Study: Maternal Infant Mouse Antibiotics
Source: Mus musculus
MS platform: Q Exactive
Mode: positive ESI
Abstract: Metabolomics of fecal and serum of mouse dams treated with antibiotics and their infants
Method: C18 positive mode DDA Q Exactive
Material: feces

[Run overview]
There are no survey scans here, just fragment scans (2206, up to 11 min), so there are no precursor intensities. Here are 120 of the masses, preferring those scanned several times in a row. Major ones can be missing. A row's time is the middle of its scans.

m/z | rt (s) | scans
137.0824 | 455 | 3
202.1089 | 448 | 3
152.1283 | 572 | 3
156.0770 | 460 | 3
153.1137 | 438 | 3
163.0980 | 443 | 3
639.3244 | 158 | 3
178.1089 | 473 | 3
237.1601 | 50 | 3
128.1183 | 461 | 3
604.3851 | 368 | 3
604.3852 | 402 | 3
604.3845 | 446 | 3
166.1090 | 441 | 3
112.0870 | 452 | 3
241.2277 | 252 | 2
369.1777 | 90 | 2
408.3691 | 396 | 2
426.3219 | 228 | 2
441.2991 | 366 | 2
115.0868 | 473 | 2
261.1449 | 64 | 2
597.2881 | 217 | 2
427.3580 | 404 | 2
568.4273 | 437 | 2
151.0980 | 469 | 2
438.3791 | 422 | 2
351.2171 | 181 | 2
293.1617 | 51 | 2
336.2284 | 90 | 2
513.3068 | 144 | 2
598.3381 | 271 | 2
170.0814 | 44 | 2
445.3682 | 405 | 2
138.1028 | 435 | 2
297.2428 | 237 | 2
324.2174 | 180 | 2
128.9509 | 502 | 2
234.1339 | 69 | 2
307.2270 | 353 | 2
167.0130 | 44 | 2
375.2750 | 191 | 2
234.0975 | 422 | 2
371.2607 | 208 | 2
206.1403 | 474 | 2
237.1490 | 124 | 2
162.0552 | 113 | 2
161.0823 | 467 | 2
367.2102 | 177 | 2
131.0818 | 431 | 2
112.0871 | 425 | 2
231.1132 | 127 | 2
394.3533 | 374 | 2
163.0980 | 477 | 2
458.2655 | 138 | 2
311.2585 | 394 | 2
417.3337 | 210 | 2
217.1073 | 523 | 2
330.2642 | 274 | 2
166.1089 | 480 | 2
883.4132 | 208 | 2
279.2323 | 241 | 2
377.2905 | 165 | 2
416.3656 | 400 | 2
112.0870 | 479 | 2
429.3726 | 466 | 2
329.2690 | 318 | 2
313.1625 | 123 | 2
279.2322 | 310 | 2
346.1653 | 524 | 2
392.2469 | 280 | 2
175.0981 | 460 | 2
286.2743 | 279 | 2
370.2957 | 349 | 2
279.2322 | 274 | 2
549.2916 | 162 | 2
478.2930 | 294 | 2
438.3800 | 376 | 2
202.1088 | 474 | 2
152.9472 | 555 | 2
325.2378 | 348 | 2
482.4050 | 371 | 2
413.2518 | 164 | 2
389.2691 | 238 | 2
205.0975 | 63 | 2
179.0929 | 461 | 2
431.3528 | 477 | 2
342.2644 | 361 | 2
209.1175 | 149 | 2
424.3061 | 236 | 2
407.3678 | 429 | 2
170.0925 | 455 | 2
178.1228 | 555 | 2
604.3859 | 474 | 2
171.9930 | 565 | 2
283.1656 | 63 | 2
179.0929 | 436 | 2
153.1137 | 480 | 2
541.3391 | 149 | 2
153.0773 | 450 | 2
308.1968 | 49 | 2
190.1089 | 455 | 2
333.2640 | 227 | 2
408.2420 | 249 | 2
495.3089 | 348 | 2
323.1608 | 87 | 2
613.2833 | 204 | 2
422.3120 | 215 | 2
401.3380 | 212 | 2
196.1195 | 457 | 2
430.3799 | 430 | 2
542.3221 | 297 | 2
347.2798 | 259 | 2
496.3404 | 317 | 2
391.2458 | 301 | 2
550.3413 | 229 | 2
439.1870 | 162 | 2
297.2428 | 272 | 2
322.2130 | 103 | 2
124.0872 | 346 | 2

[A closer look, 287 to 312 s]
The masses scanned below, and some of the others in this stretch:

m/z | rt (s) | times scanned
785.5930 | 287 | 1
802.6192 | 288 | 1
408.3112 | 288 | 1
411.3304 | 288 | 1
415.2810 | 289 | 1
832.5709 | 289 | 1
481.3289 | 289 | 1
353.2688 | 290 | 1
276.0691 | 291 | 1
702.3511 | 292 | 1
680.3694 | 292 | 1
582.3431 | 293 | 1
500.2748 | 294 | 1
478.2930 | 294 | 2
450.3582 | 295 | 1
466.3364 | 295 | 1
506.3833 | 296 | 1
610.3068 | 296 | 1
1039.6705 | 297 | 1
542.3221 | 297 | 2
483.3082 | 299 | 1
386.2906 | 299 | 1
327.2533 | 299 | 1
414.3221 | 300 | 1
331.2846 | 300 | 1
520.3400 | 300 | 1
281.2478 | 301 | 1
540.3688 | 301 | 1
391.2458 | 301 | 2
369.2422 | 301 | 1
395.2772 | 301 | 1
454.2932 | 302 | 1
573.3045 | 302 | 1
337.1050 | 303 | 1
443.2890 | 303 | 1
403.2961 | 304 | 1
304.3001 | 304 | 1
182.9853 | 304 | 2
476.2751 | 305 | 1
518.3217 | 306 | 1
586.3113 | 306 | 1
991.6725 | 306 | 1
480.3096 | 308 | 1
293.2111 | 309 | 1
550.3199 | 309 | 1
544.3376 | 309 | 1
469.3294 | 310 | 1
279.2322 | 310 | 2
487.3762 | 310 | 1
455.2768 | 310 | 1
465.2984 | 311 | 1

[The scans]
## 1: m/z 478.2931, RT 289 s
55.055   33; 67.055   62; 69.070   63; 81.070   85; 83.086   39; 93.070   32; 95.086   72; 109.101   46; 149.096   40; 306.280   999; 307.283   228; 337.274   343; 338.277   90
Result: Fragments are those of a lysophosphatidylethanolamine. Mass fits LPE 18:2, C23H44NO7P, as [M+H]+.
Fragment ions: 67.055: C5H7+ | 69.070: C5H9+ | 81.070: C6H9+ | 95.086: C7H11+ | 109.101: C8H13+ | 149.096: C10H13O+ | 306.280: C20H36NO+ | 337.274: C21H37O3+

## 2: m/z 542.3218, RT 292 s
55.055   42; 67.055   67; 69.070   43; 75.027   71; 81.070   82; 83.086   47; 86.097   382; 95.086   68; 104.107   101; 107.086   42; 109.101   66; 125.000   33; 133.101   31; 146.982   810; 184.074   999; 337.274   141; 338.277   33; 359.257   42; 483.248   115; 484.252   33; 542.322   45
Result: Tentative composition C26H50NNaO7P+. Confidence 0.84.
Fragment ions: 55.055: C4H7+ | 67.055: C5H7+ | 69.070: C5H9+ | 81.070: C6H9+ | 83.086: C6H11+ | 86.097: C5H12N+ | 95.086: C7H11+ | 104.107: C5H14NO+ | 107.086: C8H11+ | 109.101: C8H13+ | 146.982: C2H5NaO4P+ | 337.274: C21H37O3+ | 359.257: C21H36NaO3+ | 483.248: C23H41NaO7P+ loss of C3H9N | 542.322: C26H50NNaO7P+ precursor

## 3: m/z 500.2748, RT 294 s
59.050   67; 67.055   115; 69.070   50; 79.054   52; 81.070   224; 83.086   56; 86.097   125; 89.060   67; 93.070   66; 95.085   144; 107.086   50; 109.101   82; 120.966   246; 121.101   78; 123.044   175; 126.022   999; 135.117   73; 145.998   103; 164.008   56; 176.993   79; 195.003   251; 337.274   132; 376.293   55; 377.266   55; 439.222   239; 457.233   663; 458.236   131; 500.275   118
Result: Comes out with scan 1, and the two masses fit one molecule, C23H44NO7P, as [M+H]+ there and [M+Na]+ here. Lipid LPE 18:2 (C23H44NO7P, [M+Na]+); chains and positions are not fixed. This scan alone may not settle the call. Confidence 0.91.
Fragment ions: 59.050: C3H7O+ | 67.055: C5H7+ | 69.070: C5H9+ | 79.054: C6H7+ | 81.070: C6H9+ | 83.086: C6H11+ | 86.097: C5H12N+ | 89.060: C4H9O2+ | 93.070: C7H9+ | 95.085: C7H11+ | 107.086: C8H11+ | 109.101: C8H13+ | 123.044: C7H7O2+ | 135.117: C10H15+ | 145.998: C2H6NNaO3P+ | 164.008: C2H8NNaO4P+ | 176.993: C3H7NaO5P+ | 195.003: C3H9NaO6P+ | 337.274: C21H37O3+ | 377.266: C21H38NaO4+ | 439.222: C21H37NaO6P+ loss of C2H7NO | 457.233: C21H39NaO7P+ loss of C2H5N | 500.275: C23H44NNaO7P+ precursor

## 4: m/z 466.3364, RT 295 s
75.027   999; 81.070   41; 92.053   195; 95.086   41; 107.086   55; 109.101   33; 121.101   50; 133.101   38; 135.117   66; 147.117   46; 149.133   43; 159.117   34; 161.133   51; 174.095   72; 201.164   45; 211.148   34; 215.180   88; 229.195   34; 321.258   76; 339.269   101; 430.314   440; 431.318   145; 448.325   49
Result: Ion C27H48NO3S+, likely [M+H]+ of C27H47NO3S; structure open. Confidence 0.83.
Fragment ions: 75.027: C3H7S+ | 81.070: C6H9+ | 92.053: C3H10NS+ | 95.086: C7H11+ | 107.086: C8H11+ | 135.117: C10H15+ | 147.117: C11H15+ | 149.133: C11H17+ | 161.133: C12H17+ | 174.095: C8H16NOS+ | 201.164: C15H21+ | 215.180: C16H23+ | 321.258: C24H33+ | 339.269: C24H35O+ | 430.314: C27H44NOS+ loss of 2 H2O | 448.325: C27H46NO2S+ loss of H2O
Chance of each structure for C27H47NO3S [M+H]+: CSCCNC(=O)CCC(C)C1CCC2C3CCC4CC(O)CCC4(C)C3CC(O)C12C (0.16) | CSCCNC(=O)CCC(C)C1CCC2C3C(O)CC4CC(O)CCC4(C)C3CCC12C (0.11) | CSCCNC(=O)CCC(C)C1CCC2C3CC(O)C4CC(O)CCC4(C)C3CCC12C (in silico) (0.03) | something else (0.70)

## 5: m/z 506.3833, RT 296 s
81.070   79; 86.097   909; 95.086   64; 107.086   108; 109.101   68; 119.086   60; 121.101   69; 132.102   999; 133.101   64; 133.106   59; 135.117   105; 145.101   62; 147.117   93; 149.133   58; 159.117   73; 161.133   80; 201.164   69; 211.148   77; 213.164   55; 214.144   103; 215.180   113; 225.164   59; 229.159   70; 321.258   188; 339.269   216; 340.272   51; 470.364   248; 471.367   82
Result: Ion C30H52NO5+, likely [M+H]+ of C30H51NO5; structure open. Confidence 0.98.
Fragment ions: 81.070: C6H9+ | 86.097: C5H12N+ | 95.086: C7H11+ | 107.086: C8H11+ | 109.101: C8H13+ | 119.086: C9H11+ | 132.102: C6H14NO2+ | 133.101: C10H13+ | 135.117: C10H15+ | 145.101: C11H13+ | 147.117: C11H15+ | 149.133: C11H17+ | 159.117: C12H15+ | 161.133: C12H17+ | 201.164: C15H21+ | 211.148: C16H19+ | 213.164: C16H21+ | 214.144: C11H20NO3+ | 215.180: C16H23+ | 225.164: C17H21+ | 229.159: C16H21O+ | 470.364: C30H48NO3+ loss of 2 H2O
Chance of each structure for C30H51NO5 [M+H]+: leucinodeoxycholic acid, CC(C)CC(NC(=O)CCC(C)C1CCC2C3CCC4CC(O)CCC4(C)C3CC(O)C12C)C(=O)O (0.49) | Ile-DCA, CCC(C)C(NC(=O)CCC(C)C1CCC2C3CCC4CC(O)CCC4(C)C3CC(O)C12C)C(=O)O (0.11) | Leucine conjugated chenodeoxycholic acid, CC(C)CC(NC(=O)CCC(C)C1CCC2C3C(O)CC4CC(O)CCC4(C)C3CCC12C)C(=O)O (0.03) | something else (0.37)

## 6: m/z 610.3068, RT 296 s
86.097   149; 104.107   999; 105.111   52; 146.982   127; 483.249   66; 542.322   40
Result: By mass alone: 104.107 C5H14NO+, 86.097 C5H12N+.

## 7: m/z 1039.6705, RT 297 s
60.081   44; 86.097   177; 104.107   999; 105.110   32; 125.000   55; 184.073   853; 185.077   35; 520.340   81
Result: Tentative composition C52H101N2O14P2+. Confidence 0.84.
Fragment ions: 60.081: C3H10N+ | 86.097: C5H12N+ | 104.107: C5H14NO+ | 125.000: C2H6O4P+ | 184.073: C5H15NO4P+

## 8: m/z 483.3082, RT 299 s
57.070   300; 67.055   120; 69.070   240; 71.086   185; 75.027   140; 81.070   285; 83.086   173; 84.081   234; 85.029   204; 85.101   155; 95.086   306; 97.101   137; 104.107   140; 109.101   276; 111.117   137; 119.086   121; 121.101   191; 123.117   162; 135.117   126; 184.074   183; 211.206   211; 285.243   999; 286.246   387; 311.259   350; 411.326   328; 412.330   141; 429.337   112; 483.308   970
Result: By mass alone: 135.117 C10H15+, 123.117 C9H15+, 119.086 C9H11+, 111.117 C8H15+, 109.101 C8H13+, 104.107 C5H14NO+, 97.101 C7H13+, 95.086 C7H11+, 85.101 C6H13+, 85.029 C4H5O2+, 84.081 C5H10N+, 83.086 C6H11+, 81.070 C6H9+, 71.086 C5H11+, 69.070 C5H9+, 67.055 C5H7+, 57.070 C4H9+.

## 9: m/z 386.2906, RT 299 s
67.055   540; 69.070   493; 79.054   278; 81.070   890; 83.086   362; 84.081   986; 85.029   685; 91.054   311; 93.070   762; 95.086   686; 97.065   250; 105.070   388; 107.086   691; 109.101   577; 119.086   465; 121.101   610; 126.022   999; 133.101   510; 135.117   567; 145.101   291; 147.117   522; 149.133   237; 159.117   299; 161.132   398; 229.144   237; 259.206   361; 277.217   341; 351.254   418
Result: The ion is C21H40NO5+. Confidence 0.99.
Fragment ions: 67.055: C5H7+ | 69.070: C5H9+ | 79.054: C6H7+ | 81.070: C6H9+ | 83.086: C6H11+ | 85.029: C4H5O2+ | 91.054: C7H7+ | 93.070: C7H9+ | 95.086: C7H11+ | 97.065: C6H9O+ | 105.070: C8H9+ | 107.086: C8H11+ | 109.101: C8H13+ | 119.086: C9H11+ | 133.101: C10H13+ | 135.117: C10H15+ | 145.101: C11H13+ | 147.117: C11H15+ | 149.133: C11H17+ | 159.117: C12H15+ | 161.132: C12H17+ | 229.144: C12H21O4+ | 259.206: C18H27O+ | 277.217: C18H29O2+ | 351.254: C21H35O4+ loss of H2O + NH3

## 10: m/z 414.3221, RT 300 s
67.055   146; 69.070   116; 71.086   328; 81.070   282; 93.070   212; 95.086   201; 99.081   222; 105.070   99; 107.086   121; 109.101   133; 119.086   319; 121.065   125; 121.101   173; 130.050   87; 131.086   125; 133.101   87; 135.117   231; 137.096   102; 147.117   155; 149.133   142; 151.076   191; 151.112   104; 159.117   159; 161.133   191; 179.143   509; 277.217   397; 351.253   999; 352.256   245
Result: Ion C23H44NO5+, likely [M+NH4]+ of C23H40O5; structure open. Confidence 0.86.
Fragment ions: 67.055: C5H7+ | 69.070: C5H9+ | 71.086: C5H11+ | 81.070: C6H9+ | 93.070: C7H9+ | 95.086: C7H11+ | 99.081: C6H11O+ | 105.070: C8H9+ | 107.086: C8H11+ | 109.101: C8H13+ | 119.086: C9H11+ | 121.065: C8H9O+ | 131.086: C10H11+ | 133.101: C10H13+ | 135.117: C10H15+ | 137.096: C9H13O+ | 147.117: C11H15+ | 149.133: C11H17+ | 151.076: C9H11O2+ | 151.112: C10H15O+ | 159.117: C12H15+ | 161.133: C12H17+ | 179.143: C12H19O+ | 351.253: C21H35O4+

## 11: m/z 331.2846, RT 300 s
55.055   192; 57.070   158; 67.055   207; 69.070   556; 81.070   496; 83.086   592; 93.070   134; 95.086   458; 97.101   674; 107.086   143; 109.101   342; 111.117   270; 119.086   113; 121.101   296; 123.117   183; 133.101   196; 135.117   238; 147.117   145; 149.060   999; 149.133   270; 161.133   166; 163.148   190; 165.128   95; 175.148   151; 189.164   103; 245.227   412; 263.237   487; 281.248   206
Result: Ion C19H39O4+, likely [M+H]+ of C19H38O4; structure open. Confidence 0.99.
Fragment ions: 55.055: C4H7+ | 57.070: C4H9+ | 67.055: C5H7+ | 69.070: C5H9+ | 81.070: C6H9+ | 83.086: C6H11+ | 93.070: C7H9+ | 95.086: C7H11+ | 97.101: C7H13+ | 107.086: C8H11+ | 109.101: C8H13+ | 111.117: C8H15+ | 119.086: C9H11+ | 123.117: C9H15+ | 133.101: C10H13+ | 135.117: C10H15+ | 147.117: C11H15+ | 149.133: C11H17+ | 161.133: C12H17+ | 163.148: C12H19+ | 165.128: C11H17O+ | 175.148: C13H19+ | 245.227: C18H29+ | 263.237: C18H31O+ | 281.248: C18H33O2+
Chance of each structure for C19H38O4 [M+H]+: methyl 9,18-dihydroxyoctadecanoate, COC(=O)CCCCCCCC(O)CCCCCCCCCO (0.14) | methyl 10,18-dihydroxyoctadecanoate, COC(=O)CCCCCCCCC(O)CCCCCCCCO (0.13) | methyl 9,10-dihydroxyoctadecanoate, CCCCCCCCC(O)C(O)CCCCCCCC(=O)OC (0.04) | something else (0.69)

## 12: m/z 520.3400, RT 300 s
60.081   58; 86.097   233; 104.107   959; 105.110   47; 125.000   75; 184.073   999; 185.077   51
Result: [M+H]+ of LPC 18:2, C26H50NO7P (rule-based lipid annotation).
Fragment ions: 60.081: C3H10N+ | 86.097: C5H12N+ | 104.107: C5H14NO+ | 125.000: C2H6O4P+ | 184.073: C5H15NO4P+

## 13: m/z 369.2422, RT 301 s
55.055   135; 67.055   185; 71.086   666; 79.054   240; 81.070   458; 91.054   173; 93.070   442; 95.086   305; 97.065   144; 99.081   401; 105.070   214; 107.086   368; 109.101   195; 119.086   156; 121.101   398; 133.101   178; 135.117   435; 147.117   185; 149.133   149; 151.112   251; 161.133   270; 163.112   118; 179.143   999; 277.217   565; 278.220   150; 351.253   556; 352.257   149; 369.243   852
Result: Tentative formulas, best first: C24H33O3+, score 0.62. Under C24H33O3+: peaks explained: 277.217 C18H29O2+, 179.143 C12H19O+, 163.112 C11H15O+, 161.133 C12H17+, 151.112 C10H15O+, 149.133 C11H17+, 147.117 C11H15+, 135.117 C10H15+, 133.101 C10H13+, 119.086 C9H11+, 109.101 C8H13+, 107.086 C8H11+, 105.070 C8H9+, 99.081 C6H11O+, 97.065 C6H9O+, 95.086 C7H11+, 93.070 C7H9+, 91.054 C7H7+, 81.070 C6H9+, 79.054 C6H7+, 71.086 C5H11+, 67.055 C5H7+, 55.055 C4H7+.

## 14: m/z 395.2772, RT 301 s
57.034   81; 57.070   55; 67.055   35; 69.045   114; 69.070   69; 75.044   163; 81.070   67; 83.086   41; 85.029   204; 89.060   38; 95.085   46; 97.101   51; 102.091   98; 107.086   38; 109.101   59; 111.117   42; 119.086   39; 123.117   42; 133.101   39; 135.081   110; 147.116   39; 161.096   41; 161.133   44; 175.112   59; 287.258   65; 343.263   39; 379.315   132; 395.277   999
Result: Tentative composition C21H40NaO5+. Another ion of the same compound would help confirm this. Confidence 0.74.
Fragment ions: 57.034: C3H5O+ | 57.070: C4H9+ | 67.055: C5H7+ | 69.070: C5H9+ | 75.044: C3H7O2+ | 81.070: C6H9+ | 83.086: C6H11+ | 85.029: C4H5O2+ | 95.085: C7H11+ | 97.101: C7H13+ | 107.086: C8H11+ | 109.101: C8H13+ | 111.117: C8H15+ | 119.086: C9H11+ | 123.117: C9H15+ | 133.101: C10H13+ | 135.081: C9H11O+ | 147.116: C11H15+ | 161.096: C11H13O+ | 161.133: C12H17+ | 175.112: C12H15O+ | 287.258: C17H35O3+ | 395.277: C21H40NaO5+ precursor

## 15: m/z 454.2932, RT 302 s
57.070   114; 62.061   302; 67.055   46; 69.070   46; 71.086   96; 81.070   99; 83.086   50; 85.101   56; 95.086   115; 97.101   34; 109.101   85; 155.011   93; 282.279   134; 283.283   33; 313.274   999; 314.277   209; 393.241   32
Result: Level 3: LPE 16:0 | C21H44NO7P | [M+H]+.
Fragment ions: 57.070: C4H9+ | 62.061: C2H8NO+ | 67.055: C5H7+ | 69.070: C5H9+ | 71.086: C5H11+ | 81.070: C6H9+ | 83.086: C6H11+ | 85.101: C6H13+ | 95.086: C7H11+ | 109.101: C8H13+ | 155.011: C3H8O5P+ | 282.279: C18H36NO+ | 313.274: C19H37O3+

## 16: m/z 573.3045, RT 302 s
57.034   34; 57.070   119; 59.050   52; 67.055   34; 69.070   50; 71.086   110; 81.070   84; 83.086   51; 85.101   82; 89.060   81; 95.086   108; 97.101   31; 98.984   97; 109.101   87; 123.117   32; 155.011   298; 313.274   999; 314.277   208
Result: Probably LPI 16:0, C25H49O12P, as [M+H]+. Confidence 0.76.
Fragment ions: 57.070: C4H9+ | 59.050: C3H7O+ | 69.070: C5H9+ | 71.086: C5H11+ | 81.070: C6H9+ | 83.086: C6H11+ | 85.101: C6H13+ | 89.060: C4H9O2+ | 95.086: C7H11+ | 98.984: H4O4P+ | 109.101: C8H13+ | 155.011: C3H8O5P+ | 313.274: C19H37O3+

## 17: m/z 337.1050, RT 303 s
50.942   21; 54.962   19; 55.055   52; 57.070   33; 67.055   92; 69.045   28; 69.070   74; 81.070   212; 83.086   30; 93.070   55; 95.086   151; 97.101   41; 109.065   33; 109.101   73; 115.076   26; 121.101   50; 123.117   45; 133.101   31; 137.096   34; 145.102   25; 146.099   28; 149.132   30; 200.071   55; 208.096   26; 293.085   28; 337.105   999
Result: Ion C18H18NaO5+, likely [M+Na]+ of C18H18O5; structure open. Confidence 0.73.
Fragment ions: 55.055: C4H7+ | 57.070: C4H9+ | 67.055: C5H7+ | 69.070: C5H9+ | 81.070: C6H9+ | 83.086: C6H11+ | 93.070: C7H9+ | 95.086: C7H11+ | 97.101: C7H13+ | 109.065: C7H9O+ | 109.101: C8H13+ | 115.076: C6H11O2+ | 133.101: C10H13+ | 137.096: C9H13O+ | 145.102: C11H13+ | 337.105: C18H18NaO5+ precursor

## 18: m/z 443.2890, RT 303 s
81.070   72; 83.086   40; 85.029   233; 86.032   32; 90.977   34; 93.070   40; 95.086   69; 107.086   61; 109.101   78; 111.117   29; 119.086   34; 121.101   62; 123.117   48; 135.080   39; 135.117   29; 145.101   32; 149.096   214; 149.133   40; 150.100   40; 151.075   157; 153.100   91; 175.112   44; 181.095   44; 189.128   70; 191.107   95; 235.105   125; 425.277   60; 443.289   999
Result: Neutral losses: H2O to 425.277. By mass alone: 149.133 C11H17+, 149.096 C10H13O+, 145.101 C11H13+, 135.117 C10H15+, 135.080 C9H11O+, 123.117 C9H15+, 119.086 C9H11+, 111.117 C8H15+, 109.101 C8H13+, 107.086 C8H11+, 95.086 C7H11+, 93.070 C7H9+, 85.029 C4H5O2+, 83.086 C6H11+, 81.070 C6H9+. Tentative formulas, best first: C19H44N2O7P+, score 0.15.

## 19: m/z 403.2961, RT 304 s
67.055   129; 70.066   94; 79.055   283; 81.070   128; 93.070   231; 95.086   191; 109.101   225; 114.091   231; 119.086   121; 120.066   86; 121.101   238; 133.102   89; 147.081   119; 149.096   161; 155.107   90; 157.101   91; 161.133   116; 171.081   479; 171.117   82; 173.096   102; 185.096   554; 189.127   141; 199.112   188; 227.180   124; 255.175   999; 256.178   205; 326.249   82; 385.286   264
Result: Tentative composition C24H39N2O3+. Confidence 0.80.
Fragment ions: 67.055: C5H7+ | 70.066: C4H8N+ | 79.055: C6H7+ | 81.070: C6H9+ | 93.070: C7H9+ | 95.086: C7H11+ | 109.101: C8H13+ | 114.091: C6H12NO+ | 119.086: C9H11+ | 120.066: C4H10NO3+ | 133.102: C10H13+ | 147.081: C10H11O+ | 149.096: C10H13O+ | 155.107: C9H15O2+ | 157.101: C12H13+ | 161.133: C12H17+ | 171.081: C12H11O+ | 171.117: C13H15+ | 173.096: C12H13O+ | 185.096: C13H13O+ | 189.127: C13H17O+ | 199.112: C14H15O+ | 227.180: C17H23+ | 255.175: C18H23O+ | 326.249: C22H32NO+ loss of C2H7NO2 | 385.286: C24H37N2O2+ loss of H2O

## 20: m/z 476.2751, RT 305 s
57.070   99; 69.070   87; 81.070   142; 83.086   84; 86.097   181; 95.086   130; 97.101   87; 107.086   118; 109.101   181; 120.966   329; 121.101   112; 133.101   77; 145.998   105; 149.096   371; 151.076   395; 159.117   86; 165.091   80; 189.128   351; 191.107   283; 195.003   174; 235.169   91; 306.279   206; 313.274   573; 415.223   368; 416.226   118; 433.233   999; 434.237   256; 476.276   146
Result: Elutes with scan 15, and the two masses fit one molecule, C21H44NO7P, as [M+H]+ there and [M+Na]+ here. Probably LPE 16:0, C21H44NO7P, as [M+Na]+. Confidence 0.84.
Fragment ions: 57.070: C4H9+ | 69.070: C5H9+ | 81.070: C6H9+ | 83.086: C6H11+ | 86.097: C5H12N+ | 95.086: C7H11+ | 97.101: C7H13+ | 107.086: C8H11+ | 109.101: C8H13+ | 133.101: C10H13+ | 145.998: C2H6NNaO3P+ | 149.096: C10H13O+ | 151.076: C9H11O2+ | 159.117: C12H15+ | 165.091: C10H13O2+ | 189.128: C13H17O+ | 191.107: C12H15O2+ | 195.003: C3H9NaO6P+ | 235.169: C15H23O2+ | 306.279: C20H36NO+ | 313.274: C19H37O3+ | 415.223: C19H37NaO6P+ loss of C2H7NO | 433.233: C19H39NaO7P+ loss of C2H5N | 476.276: C21H44NNaO7P+ precursor

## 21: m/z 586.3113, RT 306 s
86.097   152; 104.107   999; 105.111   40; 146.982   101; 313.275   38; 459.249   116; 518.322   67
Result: By mass alone: 104.107 C5H14NO+, 86.097 C5H12N+.

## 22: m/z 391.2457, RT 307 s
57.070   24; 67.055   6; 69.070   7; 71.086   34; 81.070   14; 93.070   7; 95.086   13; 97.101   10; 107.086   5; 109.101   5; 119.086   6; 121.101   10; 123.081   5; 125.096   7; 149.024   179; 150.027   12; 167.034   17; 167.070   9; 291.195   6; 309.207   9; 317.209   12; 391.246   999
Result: Ion C21H36NaO5+, likely [M+Na]+ of C21H36O5; structure open. This scan alone may not settle the call. Confidence 0.88.
Fragment ions: 57.070: C4H9+ | 69.070: C5H9+ | 71.086: C5H11+ | 81.070: C6H9+ | 93.070: C7H9+ | 95.086: C7H11+ | 97.101: C7H13+ | 125.096: C8H13O+ | 149.024: C8H5O3+ | 167.034: C8H7O4+ | 167.070: C9H11O3+ | 309.207: C18H29O4+ loss of C3H7NaO | 317.209: C18H30NaO3+ loss of C3H6O2 | 391.246: C21H36NaO5+ precursor

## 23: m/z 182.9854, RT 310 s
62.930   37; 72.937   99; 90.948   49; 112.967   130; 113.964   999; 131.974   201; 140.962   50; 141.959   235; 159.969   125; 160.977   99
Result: Reads as inorganic or metal-containing ion. Confidence 0.80.

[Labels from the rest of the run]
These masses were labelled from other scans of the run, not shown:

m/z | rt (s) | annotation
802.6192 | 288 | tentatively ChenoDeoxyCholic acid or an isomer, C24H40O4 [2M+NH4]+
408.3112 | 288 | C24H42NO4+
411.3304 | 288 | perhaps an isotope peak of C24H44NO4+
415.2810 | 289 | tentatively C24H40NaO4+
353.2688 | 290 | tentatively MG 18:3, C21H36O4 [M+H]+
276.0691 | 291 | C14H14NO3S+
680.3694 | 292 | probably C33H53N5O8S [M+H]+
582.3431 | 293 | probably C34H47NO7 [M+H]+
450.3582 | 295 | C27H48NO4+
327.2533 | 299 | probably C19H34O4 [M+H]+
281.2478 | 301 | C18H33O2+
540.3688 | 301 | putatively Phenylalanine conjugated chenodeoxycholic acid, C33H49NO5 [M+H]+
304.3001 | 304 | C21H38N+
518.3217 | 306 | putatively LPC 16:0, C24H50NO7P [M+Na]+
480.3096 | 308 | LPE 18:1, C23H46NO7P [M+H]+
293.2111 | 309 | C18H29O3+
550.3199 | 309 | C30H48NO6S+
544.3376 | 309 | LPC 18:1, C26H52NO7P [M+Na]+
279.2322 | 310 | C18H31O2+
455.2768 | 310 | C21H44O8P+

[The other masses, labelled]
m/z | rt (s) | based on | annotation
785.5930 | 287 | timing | probably [2M+H]+ of the molecule that gives 802.6192 (tentatively ChenoDeoxyCholic acid or an isomer)
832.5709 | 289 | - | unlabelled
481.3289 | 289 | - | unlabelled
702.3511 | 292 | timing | probably [M+Na]+ of the molecule that gives 680.3694 (C33H53N5O8S)
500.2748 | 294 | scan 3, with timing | probably [M+Na]+ of the molecule that gives 478.2930 (LPE 18:2)
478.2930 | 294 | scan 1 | LPE 18:2, C23H44NO7P [M+H]+
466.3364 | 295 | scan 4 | probably C27H47NO3S [M+H]+
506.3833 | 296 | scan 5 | probably C30H51NO5 [M+H]+
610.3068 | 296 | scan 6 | unlabelled
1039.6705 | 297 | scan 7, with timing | probably [2M+H]+ of the molecule that gives 520.3400 (LPC 18:2)
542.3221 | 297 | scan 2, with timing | probably [M+Na]+ of the molecule that gives 520.3400 (LPC 18:2)
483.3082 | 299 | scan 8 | unlabelled
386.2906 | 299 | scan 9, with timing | probably [M+NH4]+ of the molecule that gives 391.2458 (C21H36O5)
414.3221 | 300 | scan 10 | probably C23H40O5 [M+NH4]+
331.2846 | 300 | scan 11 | probably C19H38O4 [M+H]+
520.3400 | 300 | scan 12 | LPC 18:2, C26H50NO7P [M+H]+
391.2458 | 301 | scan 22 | probably C21H36O5 [M+Na]+
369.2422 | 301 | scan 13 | unlabelled
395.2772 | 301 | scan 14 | tentatively C21H40NaO5+
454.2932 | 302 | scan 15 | LPE 16:0, C21H44NO7P [M+H]+
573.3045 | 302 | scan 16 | likely LPI 16:0, C25H49O12P [M+H]+
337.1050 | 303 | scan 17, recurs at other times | probably C18H18O5 [M+Na]+ (perhaps background, or a peak's tail)
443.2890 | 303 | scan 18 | unlabelled
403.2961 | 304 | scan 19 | tentatively C24H39N2O3+
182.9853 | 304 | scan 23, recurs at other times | probably an inorganic or metal-containing ion (perhaps background, or a peak's tail)
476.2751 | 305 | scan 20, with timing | probably [M+Na]+ of the molecule that gives 454.2932 (LPE 16:0)
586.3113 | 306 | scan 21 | unlabelled
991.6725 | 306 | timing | probably [2M+H]+ of the molecule that gives 518.3217 (putatively LPC 16:0)
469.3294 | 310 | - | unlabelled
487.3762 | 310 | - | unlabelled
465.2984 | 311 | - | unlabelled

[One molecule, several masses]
- At 288 s, 2 masses probably come from one molecule, tentatively ChenoDeoxyCholic acid or an isomer (C24H40O4): 802.6192 [2M+NH4]+ and 785.5930 [2M+H]+.
- At 292 s, 2 masses probably come from one molecule, C33H53N5O8S: 680.3694 [M+H]+ and 702.3511 [M+Na]+.
- At 294 s, 2 masses probably come from one molecule, LPE 18:2 (C23H44NO7P): 478.2930 [M+H]+ and 500.2748 [M+Na]+.
- At 300 s, 3 masses probably come from one molecule, LPC 18:2 (C26H50NO7P): 520.3400 [M+H]+, 542.3221 [M+Na]+ and 1039.6705 [2M+H]+.
- At 301 s, 2 masses probably come from one molecule, C21H36O5: 391.2458 [M+Na]+ and 386.2906 [M+NH4]+.
- At 302 s, 2 masses probably come from one molecule, LPE 16:0 (C21H44NO7P): 454.2932 [M+H]+ and 476.2751 [M+Na]+.
- At 306 s, 2 masses probably come from one molecule, putatively LPC 16:0 (C24H50NO7P): 518.3217 [M+Na]+ and 991.6725 [2M+H]+.